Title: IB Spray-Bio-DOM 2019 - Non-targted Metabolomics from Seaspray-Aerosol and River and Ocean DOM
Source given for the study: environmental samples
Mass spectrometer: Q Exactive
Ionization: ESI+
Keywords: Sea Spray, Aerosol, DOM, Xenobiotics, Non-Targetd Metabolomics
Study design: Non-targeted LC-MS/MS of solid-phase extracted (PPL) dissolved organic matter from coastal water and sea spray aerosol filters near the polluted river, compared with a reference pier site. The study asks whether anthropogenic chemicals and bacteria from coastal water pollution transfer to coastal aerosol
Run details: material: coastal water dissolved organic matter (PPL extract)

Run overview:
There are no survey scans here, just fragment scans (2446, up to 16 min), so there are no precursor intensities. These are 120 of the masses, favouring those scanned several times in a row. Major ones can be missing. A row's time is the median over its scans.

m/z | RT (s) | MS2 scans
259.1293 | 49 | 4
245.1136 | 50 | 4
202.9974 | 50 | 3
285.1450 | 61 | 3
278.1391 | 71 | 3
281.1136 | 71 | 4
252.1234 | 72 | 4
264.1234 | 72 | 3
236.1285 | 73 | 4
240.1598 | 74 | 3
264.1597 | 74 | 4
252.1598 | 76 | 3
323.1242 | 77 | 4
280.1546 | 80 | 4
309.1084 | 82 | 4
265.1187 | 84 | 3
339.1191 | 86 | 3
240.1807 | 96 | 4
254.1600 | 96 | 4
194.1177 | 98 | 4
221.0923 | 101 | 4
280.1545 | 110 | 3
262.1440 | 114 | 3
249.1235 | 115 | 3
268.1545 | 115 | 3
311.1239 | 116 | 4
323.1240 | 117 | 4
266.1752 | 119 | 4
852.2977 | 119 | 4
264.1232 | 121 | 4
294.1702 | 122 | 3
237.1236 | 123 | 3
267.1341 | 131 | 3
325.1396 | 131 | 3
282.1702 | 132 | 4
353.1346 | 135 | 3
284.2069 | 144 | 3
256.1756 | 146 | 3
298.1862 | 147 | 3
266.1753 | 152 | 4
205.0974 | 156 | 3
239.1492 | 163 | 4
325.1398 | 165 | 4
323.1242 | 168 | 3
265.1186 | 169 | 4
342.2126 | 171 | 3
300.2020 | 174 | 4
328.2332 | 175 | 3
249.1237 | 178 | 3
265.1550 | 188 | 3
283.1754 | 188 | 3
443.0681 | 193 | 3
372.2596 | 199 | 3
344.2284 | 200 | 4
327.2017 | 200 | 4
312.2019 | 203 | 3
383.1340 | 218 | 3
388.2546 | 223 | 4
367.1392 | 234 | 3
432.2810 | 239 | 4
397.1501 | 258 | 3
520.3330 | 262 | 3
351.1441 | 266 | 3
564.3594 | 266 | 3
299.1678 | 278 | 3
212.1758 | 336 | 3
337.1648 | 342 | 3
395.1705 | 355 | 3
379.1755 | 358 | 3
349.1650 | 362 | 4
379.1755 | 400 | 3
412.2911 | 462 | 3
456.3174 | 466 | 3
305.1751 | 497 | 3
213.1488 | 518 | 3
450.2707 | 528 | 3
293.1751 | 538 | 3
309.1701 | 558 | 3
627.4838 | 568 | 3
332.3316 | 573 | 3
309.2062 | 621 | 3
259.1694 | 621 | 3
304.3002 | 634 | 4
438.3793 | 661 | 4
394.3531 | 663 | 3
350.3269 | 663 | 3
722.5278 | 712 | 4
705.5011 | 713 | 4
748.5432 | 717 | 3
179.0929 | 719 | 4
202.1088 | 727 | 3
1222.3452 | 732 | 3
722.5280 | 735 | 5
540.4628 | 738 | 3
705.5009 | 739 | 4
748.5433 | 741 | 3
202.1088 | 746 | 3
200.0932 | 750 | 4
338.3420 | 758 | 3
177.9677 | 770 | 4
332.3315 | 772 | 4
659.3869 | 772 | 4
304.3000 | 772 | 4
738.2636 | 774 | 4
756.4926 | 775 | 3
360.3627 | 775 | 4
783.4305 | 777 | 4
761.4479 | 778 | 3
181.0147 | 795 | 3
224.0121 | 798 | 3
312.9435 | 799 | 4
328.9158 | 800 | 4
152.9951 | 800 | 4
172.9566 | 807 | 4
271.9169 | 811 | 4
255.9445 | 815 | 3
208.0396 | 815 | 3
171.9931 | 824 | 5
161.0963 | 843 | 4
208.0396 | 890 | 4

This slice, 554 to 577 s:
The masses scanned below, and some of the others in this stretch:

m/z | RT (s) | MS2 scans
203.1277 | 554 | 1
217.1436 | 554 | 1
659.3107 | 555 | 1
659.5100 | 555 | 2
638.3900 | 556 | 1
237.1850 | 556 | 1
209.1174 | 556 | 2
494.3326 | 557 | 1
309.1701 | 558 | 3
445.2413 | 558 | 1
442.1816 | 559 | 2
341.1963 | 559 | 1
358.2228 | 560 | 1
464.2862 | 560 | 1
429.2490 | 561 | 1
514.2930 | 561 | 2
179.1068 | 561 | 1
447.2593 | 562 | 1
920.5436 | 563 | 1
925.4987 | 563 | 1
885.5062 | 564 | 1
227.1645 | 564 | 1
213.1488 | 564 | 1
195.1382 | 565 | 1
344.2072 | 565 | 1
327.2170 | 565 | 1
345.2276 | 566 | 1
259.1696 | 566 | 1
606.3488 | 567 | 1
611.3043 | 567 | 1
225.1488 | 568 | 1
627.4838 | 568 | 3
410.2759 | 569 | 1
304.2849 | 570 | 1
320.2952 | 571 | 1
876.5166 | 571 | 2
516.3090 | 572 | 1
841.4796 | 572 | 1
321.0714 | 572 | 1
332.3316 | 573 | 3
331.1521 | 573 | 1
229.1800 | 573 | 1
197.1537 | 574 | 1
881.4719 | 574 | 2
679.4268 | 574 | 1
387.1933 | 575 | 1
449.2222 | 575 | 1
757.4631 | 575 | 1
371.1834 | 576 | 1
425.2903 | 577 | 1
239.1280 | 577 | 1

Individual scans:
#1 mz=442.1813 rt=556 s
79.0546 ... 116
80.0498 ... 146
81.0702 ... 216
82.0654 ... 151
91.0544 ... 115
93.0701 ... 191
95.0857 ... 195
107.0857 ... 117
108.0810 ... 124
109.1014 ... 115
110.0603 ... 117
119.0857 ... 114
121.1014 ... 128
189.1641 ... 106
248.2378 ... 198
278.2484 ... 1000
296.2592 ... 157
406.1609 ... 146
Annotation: Tentative formulas, best first: C21H33NO5PS+ 0.18. Precursor loses 2 H2O to 406.1609. Fragments with one fitting formula: 95.0857 C7H11+, 93.0701 C7H9+, 82.0654 C5H8N+, 81.0702 C6H9+, 80.0498 C5H6N+.

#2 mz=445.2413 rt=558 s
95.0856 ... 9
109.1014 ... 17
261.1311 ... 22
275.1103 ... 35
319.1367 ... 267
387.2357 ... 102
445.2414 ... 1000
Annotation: Fragment formulas: 387.2357 C18H36NaO7+, 319.1367 C12H24NaO8+, 275.1103 C10H20NaO7+, 261.1311 C10H22NaO6+, 109.1014 C8H13+. Ion C20H38NaO9+, likely [M+Na]+ of C20H38O9; structure open. Likely class: Carboxylic acids and derivatives.
Candidates for C20H38O9 [M+Na]+, with the chance of each:
  CCCCCCCC(=O)OCCOCCOCCOCCOCCOCC(=O)O (45%)
  CCCCC(CC)C(=O)OCCOCCOCCOCCOCCOCC(=O)O (26%)
  none of these (29%)

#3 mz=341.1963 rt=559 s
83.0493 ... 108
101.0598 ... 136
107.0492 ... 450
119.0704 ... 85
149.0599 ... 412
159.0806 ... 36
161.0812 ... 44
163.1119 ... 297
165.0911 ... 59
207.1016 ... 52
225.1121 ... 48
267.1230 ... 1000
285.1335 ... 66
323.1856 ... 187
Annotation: Composition C18H29O6+; not identified further. Likely class: Benzene and substituted derivatives.

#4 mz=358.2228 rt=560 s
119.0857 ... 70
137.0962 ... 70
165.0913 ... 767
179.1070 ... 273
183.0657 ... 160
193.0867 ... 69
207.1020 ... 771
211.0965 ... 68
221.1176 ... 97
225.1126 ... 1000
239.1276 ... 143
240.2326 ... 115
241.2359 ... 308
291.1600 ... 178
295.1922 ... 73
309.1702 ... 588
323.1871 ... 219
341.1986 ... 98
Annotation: Ion C18H32NO6+, likely [M+NH4]+ of C18H28O6; structure open.

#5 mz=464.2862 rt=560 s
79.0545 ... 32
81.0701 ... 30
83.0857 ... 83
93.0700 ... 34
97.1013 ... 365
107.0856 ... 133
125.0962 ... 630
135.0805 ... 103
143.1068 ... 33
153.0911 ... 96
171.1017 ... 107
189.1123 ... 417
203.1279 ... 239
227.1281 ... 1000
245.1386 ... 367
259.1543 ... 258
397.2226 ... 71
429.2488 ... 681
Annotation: Ion C22H42NO9+, likely [M+NH4]+ of C22H38O9; structure open.
Candidates for C22H38O9 [M+NH4]+, with the chance of each:
  COC(=O)CCCCCCCC(=O)OCC(O)COC(=O)CCCCCCCC(=O)O (in silico) (5%)
  COC(=O)CCCCCCCC(=O)OC(CO)COC(=O)CCCCCCCC(=O)O (in silico) (4%)
  COC(=O)CCCCCCCC(=O)OCC(CO)OC(=O)CCCCCCCC(=O)O (in silico) (4%)
  none of these (87%)

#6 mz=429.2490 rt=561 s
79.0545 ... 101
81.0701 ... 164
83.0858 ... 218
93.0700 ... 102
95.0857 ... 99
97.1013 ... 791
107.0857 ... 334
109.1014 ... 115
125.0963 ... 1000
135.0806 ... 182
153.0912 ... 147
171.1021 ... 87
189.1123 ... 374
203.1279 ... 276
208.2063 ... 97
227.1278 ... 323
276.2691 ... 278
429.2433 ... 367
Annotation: Comes out with scan 5, and the two masses fit one molecule, C22H38O9, as [M+NH4]+ there and [M+H-H2O]+ here. That would make the ion C22H37O8+.

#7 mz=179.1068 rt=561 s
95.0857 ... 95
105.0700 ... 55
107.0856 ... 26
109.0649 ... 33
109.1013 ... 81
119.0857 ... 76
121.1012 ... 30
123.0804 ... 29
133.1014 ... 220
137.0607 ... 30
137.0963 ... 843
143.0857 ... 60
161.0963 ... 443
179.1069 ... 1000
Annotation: Assigned ions: 161.0963 C11H13O+, 137.0963 C9H13O+, 133.1014 C10H13+. Composition C11H15O2+; not identified further.

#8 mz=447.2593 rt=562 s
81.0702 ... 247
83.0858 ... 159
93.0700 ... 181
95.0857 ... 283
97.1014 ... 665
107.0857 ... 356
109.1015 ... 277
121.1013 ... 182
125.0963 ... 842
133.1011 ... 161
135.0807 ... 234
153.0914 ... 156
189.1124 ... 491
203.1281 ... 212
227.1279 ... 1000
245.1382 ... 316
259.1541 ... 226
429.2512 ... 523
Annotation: Comes out with scan 5, and the two masses fit one molecule, C22H38O9, as [M+NH4]+ there and [M+H]+ here. The ion is then C22H39O9+.

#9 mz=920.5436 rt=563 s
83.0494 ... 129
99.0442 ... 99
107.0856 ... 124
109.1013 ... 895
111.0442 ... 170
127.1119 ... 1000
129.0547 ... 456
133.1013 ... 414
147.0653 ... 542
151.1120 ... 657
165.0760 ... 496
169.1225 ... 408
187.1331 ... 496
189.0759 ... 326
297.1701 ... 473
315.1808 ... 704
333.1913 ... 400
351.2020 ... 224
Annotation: Fragments with one fitting formula: 165.0760 C6H13O5+, 151.1120 C10H15O+, 147.0653 C6H11O4+, 127.1119 C8H15O+, 109.1013 C8H13+.

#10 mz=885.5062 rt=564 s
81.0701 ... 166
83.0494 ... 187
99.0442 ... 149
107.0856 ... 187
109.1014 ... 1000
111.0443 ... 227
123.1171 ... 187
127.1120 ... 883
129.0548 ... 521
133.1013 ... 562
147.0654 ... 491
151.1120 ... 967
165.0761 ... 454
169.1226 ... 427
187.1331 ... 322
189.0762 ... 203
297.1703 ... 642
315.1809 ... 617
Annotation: Fragments with one fitting formula: 151.1120 C10H15O+, 133.1013 C10H13+, 129.0548 C6H9O3+, 127.1120 C8H15O+, 109.1014 C8H13+.

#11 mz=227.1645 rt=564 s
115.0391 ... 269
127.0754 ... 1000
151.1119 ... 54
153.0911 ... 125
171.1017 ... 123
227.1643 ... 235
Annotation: Composition C13H23O3+; not identified further.

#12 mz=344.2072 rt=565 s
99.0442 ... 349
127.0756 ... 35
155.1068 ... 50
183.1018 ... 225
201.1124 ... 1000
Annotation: Composition C17H30NO6+; not identified further.

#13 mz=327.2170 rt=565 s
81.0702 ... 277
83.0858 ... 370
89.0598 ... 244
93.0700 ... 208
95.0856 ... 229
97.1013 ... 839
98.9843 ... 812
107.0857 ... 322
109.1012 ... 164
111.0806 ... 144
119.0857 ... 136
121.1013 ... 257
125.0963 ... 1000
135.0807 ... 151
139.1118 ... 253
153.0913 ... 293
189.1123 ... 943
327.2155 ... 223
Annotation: Ion formula probably C18H31O5+.

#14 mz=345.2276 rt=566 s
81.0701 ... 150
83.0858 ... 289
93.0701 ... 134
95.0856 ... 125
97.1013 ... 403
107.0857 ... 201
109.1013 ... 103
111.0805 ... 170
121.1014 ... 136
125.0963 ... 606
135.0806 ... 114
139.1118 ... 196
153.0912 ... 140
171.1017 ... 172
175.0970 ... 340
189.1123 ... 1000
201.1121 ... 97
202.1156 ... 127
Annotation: Ion C18H33O6+, likely [M+H]+ of C18H32O6; structure open.

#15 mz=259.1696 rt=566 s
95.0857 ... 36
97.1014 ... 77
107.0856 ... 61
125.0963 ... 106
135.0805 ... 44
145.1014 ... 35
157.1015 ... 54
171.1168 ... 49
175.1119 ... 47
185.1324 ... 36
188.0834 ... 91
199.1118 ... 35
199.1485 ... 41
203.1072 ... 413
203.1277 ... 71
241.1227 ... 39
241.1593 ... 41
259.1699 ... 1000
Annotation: Assigned ions: 203.1072 C13H15O2+, 125.0963 C8H13O+. Composition C17H23O2+; not identified further.

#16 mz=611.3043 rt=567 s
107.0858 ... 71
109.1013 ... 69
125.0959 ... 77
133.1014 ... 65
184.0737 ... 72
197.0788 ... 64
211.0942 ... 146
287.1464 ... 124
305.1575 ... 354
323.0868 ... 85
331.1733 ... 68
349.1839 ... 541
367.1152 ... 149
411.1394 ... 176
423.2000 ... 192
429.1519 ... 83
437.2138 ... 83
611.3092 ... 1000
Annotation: Fragments with one fitting formula: 133.1014 C10H13+, 125.0959 C8H13O+, 109.1013 C8H13+, 107.0858 C8H11+.

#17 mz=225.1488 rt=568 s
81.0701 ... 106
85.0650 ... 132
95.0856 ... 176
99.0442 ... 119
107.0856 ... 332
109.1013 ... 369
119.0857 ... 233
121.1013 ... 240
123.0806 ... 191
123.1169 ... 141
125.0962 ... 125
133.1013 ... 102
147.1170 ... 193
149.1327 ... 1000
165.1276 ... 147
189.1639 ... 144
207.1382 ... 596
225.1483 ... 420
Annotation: Composition C13H21O3+; not identified further.

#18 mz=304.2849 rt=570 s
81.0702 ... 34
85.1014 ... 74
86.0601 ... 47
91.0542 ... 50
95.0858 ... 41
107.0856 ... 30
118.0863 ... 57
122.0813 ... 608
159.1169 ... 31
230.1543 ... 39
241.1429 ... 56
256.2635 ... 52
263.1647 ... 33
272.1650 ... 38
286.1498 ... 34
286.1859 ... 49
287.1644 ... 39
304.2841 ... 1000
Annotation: Assigned ions: 122.0813 C4H12NO3+, 85.1014 C6H13+. Ion C17H38NO3+, likely [M+H]+ of C17H37NO3; structure open.
Candidates for C17H37NO3 [M+H]+, with the chance of each:
  N,N-bis(2-hydroxyethyl)tridecan-1-amine oxide, CCCCCCCCCCCCC[N+]([O-])(CCO)CCO (41%)
  none of these (59%)

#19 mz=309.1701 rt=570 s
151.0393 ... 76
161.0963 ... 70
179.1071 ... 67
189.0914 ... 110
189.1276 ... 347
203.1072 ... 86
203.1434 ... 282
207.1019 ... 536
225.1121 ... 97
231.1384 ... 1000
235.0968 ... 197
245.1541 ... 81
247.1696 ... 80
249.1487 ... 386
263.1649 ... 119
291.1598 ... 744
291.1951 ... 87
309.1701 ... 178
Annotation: Composition C17H25O5+; not identified further.

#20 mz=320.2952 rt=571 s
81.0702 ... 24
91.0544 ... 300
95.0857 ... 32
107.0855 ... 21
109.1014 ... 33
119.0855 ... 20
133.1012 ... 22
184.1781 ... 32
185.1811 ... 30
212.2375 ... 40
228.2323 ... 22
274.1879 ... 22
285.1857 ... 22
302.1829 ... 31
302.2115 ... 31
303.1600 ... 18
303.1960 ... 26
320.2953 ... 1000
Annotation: Fragment formulas: 228.2323 C14H30NO+, 212.2375 C14H30N+, 109.1014 C8H13+, 95.0857 C7H11+, 91.0544 C7H7+, 81.0702 C6H9+. Ion C21H38NO+, likely [M+H]+ of C21H37NO; structure open.
Candidates, with the chance of each:
  Funtumidine, CC(O)C1CCC2C3CCC4CC(N)CCC4(C)C3CCC12C as [M+H]+ (11%)
  benzyl-(2-hydroxydodecyl)-dimethylazanium, CCCCCCCCCCC(O)C[N+](C)(C)Cc1ccccc1 as [M]+ (7%)
  N-propan-2-yloctadeca-9,12,15-trienamide, CCC=CCC=CCC=CCCCCCCCC(=O)NC(C)C as [M+H]+ (5%)
  2-azatricyclo[9.7.2.23,9]docosan-10-one, O=C1C2CCCCCCCC(CC2)NC2CCCCCC1CC2 as [M+H]+ (4%)
  none of these (73%)

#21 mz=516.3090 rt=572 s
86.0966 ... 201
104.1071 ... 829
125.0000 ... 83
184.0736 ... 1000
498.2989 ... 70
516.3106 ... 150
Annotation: Assigned product ions: 184.0736 C5H15NO4P+, 125.0000 C2H6O4P+, 104.1071 C5H14NO+, 86.0966 C5H12N+. [M+H]+ of LPC 18:4, C26H46NO7P (rule-based lipid annotation). Double-bond position and branching are not determined.

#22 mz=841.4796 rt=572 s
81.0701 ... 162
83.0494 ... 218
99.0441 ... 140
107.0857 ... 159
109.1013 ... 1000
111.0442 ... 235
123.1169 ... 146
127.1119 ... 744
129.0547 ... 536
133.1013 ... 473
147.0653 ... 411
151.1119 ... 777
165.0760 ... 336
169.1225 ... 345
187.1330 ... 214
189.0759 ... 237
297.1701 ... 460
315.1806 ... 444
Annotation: Fragments with one fitting formula: 151.1119 C10H15O+, 133.1013 C10H13+, 129.0547 C6H9O3+, 127.1119 C8H15O+, 109.1013 C8H13+.

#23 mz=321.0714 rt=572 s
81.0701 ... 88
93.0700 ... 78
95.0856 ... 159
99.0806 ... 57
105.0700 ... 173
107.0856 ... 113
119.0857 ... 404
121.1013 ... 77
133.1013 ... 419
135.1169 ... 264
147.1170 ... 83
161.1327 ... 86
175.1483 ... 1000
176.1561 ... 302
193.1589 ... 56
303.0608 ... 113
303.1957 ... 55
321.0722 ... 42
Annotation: Precursor loses H2O to 303.0608. Fragments with one fitting formula: 119.0857 C9H11+, 107.0856 C8H11+, 105.0700 C8H9+, 95.0856 C7H11+, 81.0701 C6H9+.

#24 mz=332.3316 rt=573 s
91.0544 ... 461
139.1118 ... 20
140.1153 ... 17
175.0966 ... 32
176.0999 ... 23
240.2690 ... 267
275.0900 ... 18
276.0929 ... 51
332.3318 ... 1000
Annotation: Fragments: 240.2690 C16H34N+, 91.0544 C7H7+. Benzyl-dimethyl-tetradecylammonium, CCCCCCCCCCCCCC[N+](C)(C)Cc1ccccc1 or a close isomer (C23H42N, [M]+). Likely class: Benzene and substituted derivatives.

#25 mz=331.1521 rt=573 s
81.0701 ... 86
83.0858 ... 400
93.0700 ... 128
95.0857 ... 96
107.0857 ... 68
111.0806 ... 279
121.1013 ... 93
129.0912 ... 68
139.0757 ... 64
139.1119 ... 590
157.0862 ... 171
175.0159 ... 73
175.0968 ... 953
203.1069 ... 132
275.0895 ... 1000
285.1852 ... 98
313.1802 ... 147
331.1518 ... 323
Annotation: Ion formula probably C17H24NaO5+.

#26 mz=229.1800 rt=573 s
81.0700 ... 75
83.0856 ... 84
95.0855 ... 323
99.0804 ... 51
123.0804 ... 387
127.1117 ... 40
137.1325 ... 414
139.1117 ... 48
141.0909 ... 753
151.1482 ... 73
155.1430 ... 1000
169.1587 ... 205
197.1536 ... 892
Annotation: Assigned product ions: 197.1536 C12H21O2+, 155.1430 C10H19O+, 141.0909 C8H13O2+, 137.1325 C10H17+. Ion C13H25O3+, likely [M+H]+ of C13H24O3; structure open.

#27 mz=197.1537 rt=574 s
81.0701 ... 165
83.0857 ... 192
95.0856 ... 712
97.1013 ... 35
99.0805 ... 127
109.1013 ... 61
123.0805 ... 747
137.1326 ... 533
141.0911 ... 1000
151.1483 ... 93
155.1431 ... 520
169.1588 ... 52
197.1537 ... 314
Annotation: Peaks explained: 141.0911 C8H13O2+, 137.1326 C10H17+, 123.0805 C8H11O+, 95.0856 C7H11+. Composition C12H21O2+; not identified further.

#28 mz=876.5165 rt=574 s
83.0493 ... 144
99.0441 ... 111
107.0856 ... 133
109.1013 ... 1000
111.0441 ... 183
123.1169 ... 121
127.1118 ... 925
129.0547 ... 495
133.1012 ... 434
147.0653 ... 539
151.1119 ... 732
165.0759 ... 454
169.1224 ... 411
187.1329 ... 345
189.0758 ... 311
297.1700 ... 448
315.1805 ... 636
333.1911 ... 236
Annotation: Fragments with one fitting formula: 151.1119 C10H15O+, 147.0653 C6H11O4+, 129.0547 C6H9O3+, 127.1118 C8H15O+, 109.1013 C8H13+.

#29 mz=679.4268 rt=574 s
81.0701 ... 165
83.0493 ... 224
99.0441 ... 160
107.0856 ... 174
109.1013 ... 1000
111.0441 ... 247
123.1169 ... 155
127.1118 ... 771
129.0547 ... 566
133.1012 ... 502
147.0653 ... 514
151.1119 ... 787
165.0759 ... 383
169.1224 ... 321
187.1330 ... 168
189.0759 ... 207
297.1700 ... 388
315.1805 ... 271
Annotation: Tentative formulas, best first: C34H63O13+ 0.72. If right, neutral C34H62O13, [M+H]+. Under C34H63O13+: fragment formulas: 151.1119 C10H15O+, 109.1013 C8H13+.

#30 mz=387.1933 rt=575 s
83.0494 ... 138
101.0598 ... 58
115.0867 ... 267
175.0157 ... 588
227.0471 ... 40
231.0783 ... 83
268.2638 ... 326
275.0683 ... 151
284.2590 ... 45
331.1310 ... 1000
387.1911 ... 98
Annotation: Ion formula probably C21H27N2O5+. This scan alone may not settle the call.

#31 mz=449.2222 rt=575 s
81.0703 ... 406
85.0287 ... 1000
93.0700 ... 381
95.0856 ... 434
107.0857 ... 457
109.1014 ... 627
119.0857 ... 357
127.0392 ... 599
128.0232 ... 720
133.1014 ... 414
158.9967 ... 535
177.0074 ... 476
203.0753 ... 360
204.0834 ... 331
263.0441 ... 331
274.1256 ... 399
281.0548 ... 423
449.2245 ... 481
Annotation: Ion C21H39O6P2+, likely [M+H]+ of C21H38O6P2; structure open.
Candidates for C21H38O6P2 [M+H]+, with the chance of each:
  CC(C)=CCCC(C)=CCC(CC=C(C)CCC=C(C)C)(P(=O)(O)O)P(=O)(O)O (45%)
  none of these (55%)

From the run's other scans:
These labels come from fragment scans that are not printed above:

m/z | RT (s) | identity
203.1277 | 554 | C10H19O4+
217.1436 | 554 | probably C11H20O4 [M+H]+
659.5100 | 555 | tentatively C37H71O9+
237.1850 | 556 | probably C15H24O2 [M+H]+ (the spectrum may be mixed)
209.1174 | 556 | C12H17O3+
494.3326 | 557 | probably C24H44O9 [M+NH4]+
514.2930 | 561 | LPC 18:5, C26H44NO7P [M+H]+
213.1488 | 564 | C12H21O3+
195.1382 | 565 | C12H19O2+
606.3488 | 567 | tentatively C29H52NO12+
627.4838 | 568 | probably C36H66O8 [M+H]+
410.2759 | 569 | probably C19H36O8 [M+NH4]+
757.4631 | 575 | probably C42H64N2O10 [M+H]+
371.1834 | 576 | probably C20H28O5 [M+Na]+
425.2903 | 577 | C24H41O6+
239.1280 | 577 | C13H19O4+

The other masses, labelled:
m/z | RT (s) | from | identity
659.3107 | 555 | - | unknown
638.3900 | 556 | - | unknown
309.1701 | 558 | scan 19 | C17H25O5+
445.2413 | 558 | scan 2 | probably C20H38O9 [M+Na]+
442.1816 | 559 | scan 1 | unknown
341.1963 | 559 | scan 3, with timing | probably [M+H]+ of the molecule that gives 358.2228 (C18H28O6)
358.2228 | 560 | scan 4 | probably C18H28O6 [M+NH4]+
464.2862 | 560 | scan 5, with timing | probably [M+NH4]+ of the molecule that gives 447.2593 (C22H38O9)
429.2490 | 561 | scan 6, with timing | probably [M+H-H2O]+ of the molecule that gives 447.2593 (C22H38O9)
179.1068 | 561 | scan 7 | C11H15O2+
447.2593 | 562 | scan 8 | probably C22H38O9 [M+H]+
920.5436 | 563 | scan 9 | unknown
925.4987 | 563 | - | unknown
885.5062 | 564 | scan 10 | unknown
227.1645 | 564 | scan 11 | C13H23O3+
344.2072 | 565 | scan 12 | C17H30NO6+
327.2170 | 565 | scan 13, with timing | probably [M+H-H2O]+ of the molecule that gives 345.2276 (C18H32O6)
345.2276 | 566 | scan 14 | probably C18H32O6 [M+H]+
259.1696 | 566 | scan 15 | C17H23O2+
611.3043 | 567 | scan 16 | unknown
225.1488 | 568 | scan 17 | C13H21O3+
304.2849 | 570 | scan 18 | probably C17H37NO3 [M+H]+
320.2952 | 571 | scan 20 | probably C21H37NO [M+H]+
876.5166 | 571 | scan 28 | unknown
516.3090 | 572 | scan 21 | LPC 18:4, C26H46NO7P [M+H]+
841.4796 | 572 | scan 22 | unknown
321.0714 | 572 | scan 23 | unknown
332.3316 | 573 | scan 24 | Benzyl-dimethyl-tetradecylammonium or an isomer, C23H42N [M]+, usually a lab contaminant
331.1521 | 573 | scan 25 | tentatively C17H24NaO5+
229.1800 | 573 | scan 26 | probably C13H24O3 [M+H]+
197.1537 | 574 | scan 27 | C12H21O2+
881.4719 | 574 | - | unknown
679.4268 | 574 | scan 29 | unknown
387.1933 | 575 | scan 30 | tentatively C21H27N2O5+
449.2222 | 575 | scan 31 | probably C21H38O6P2 [M+H]+

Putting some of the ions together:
- At 560 s, 2 masses probably come from one molecule, C18H28O6: 358.2228 [M+NH4]+ and 341.1963 [M+H]+.
- At 562 s, 3 masses probably come from one molecule, C22H38O9: 447.2593 [M+H]+, 464.2862 [M+NH4]+ and 429.2490 [M+H-H2O]+.
- At 566 s, 2 masses probably come from one molecule, C18H32O6: 345.2276 [M+H]+ and 327.2170 [M+H-H2O]+.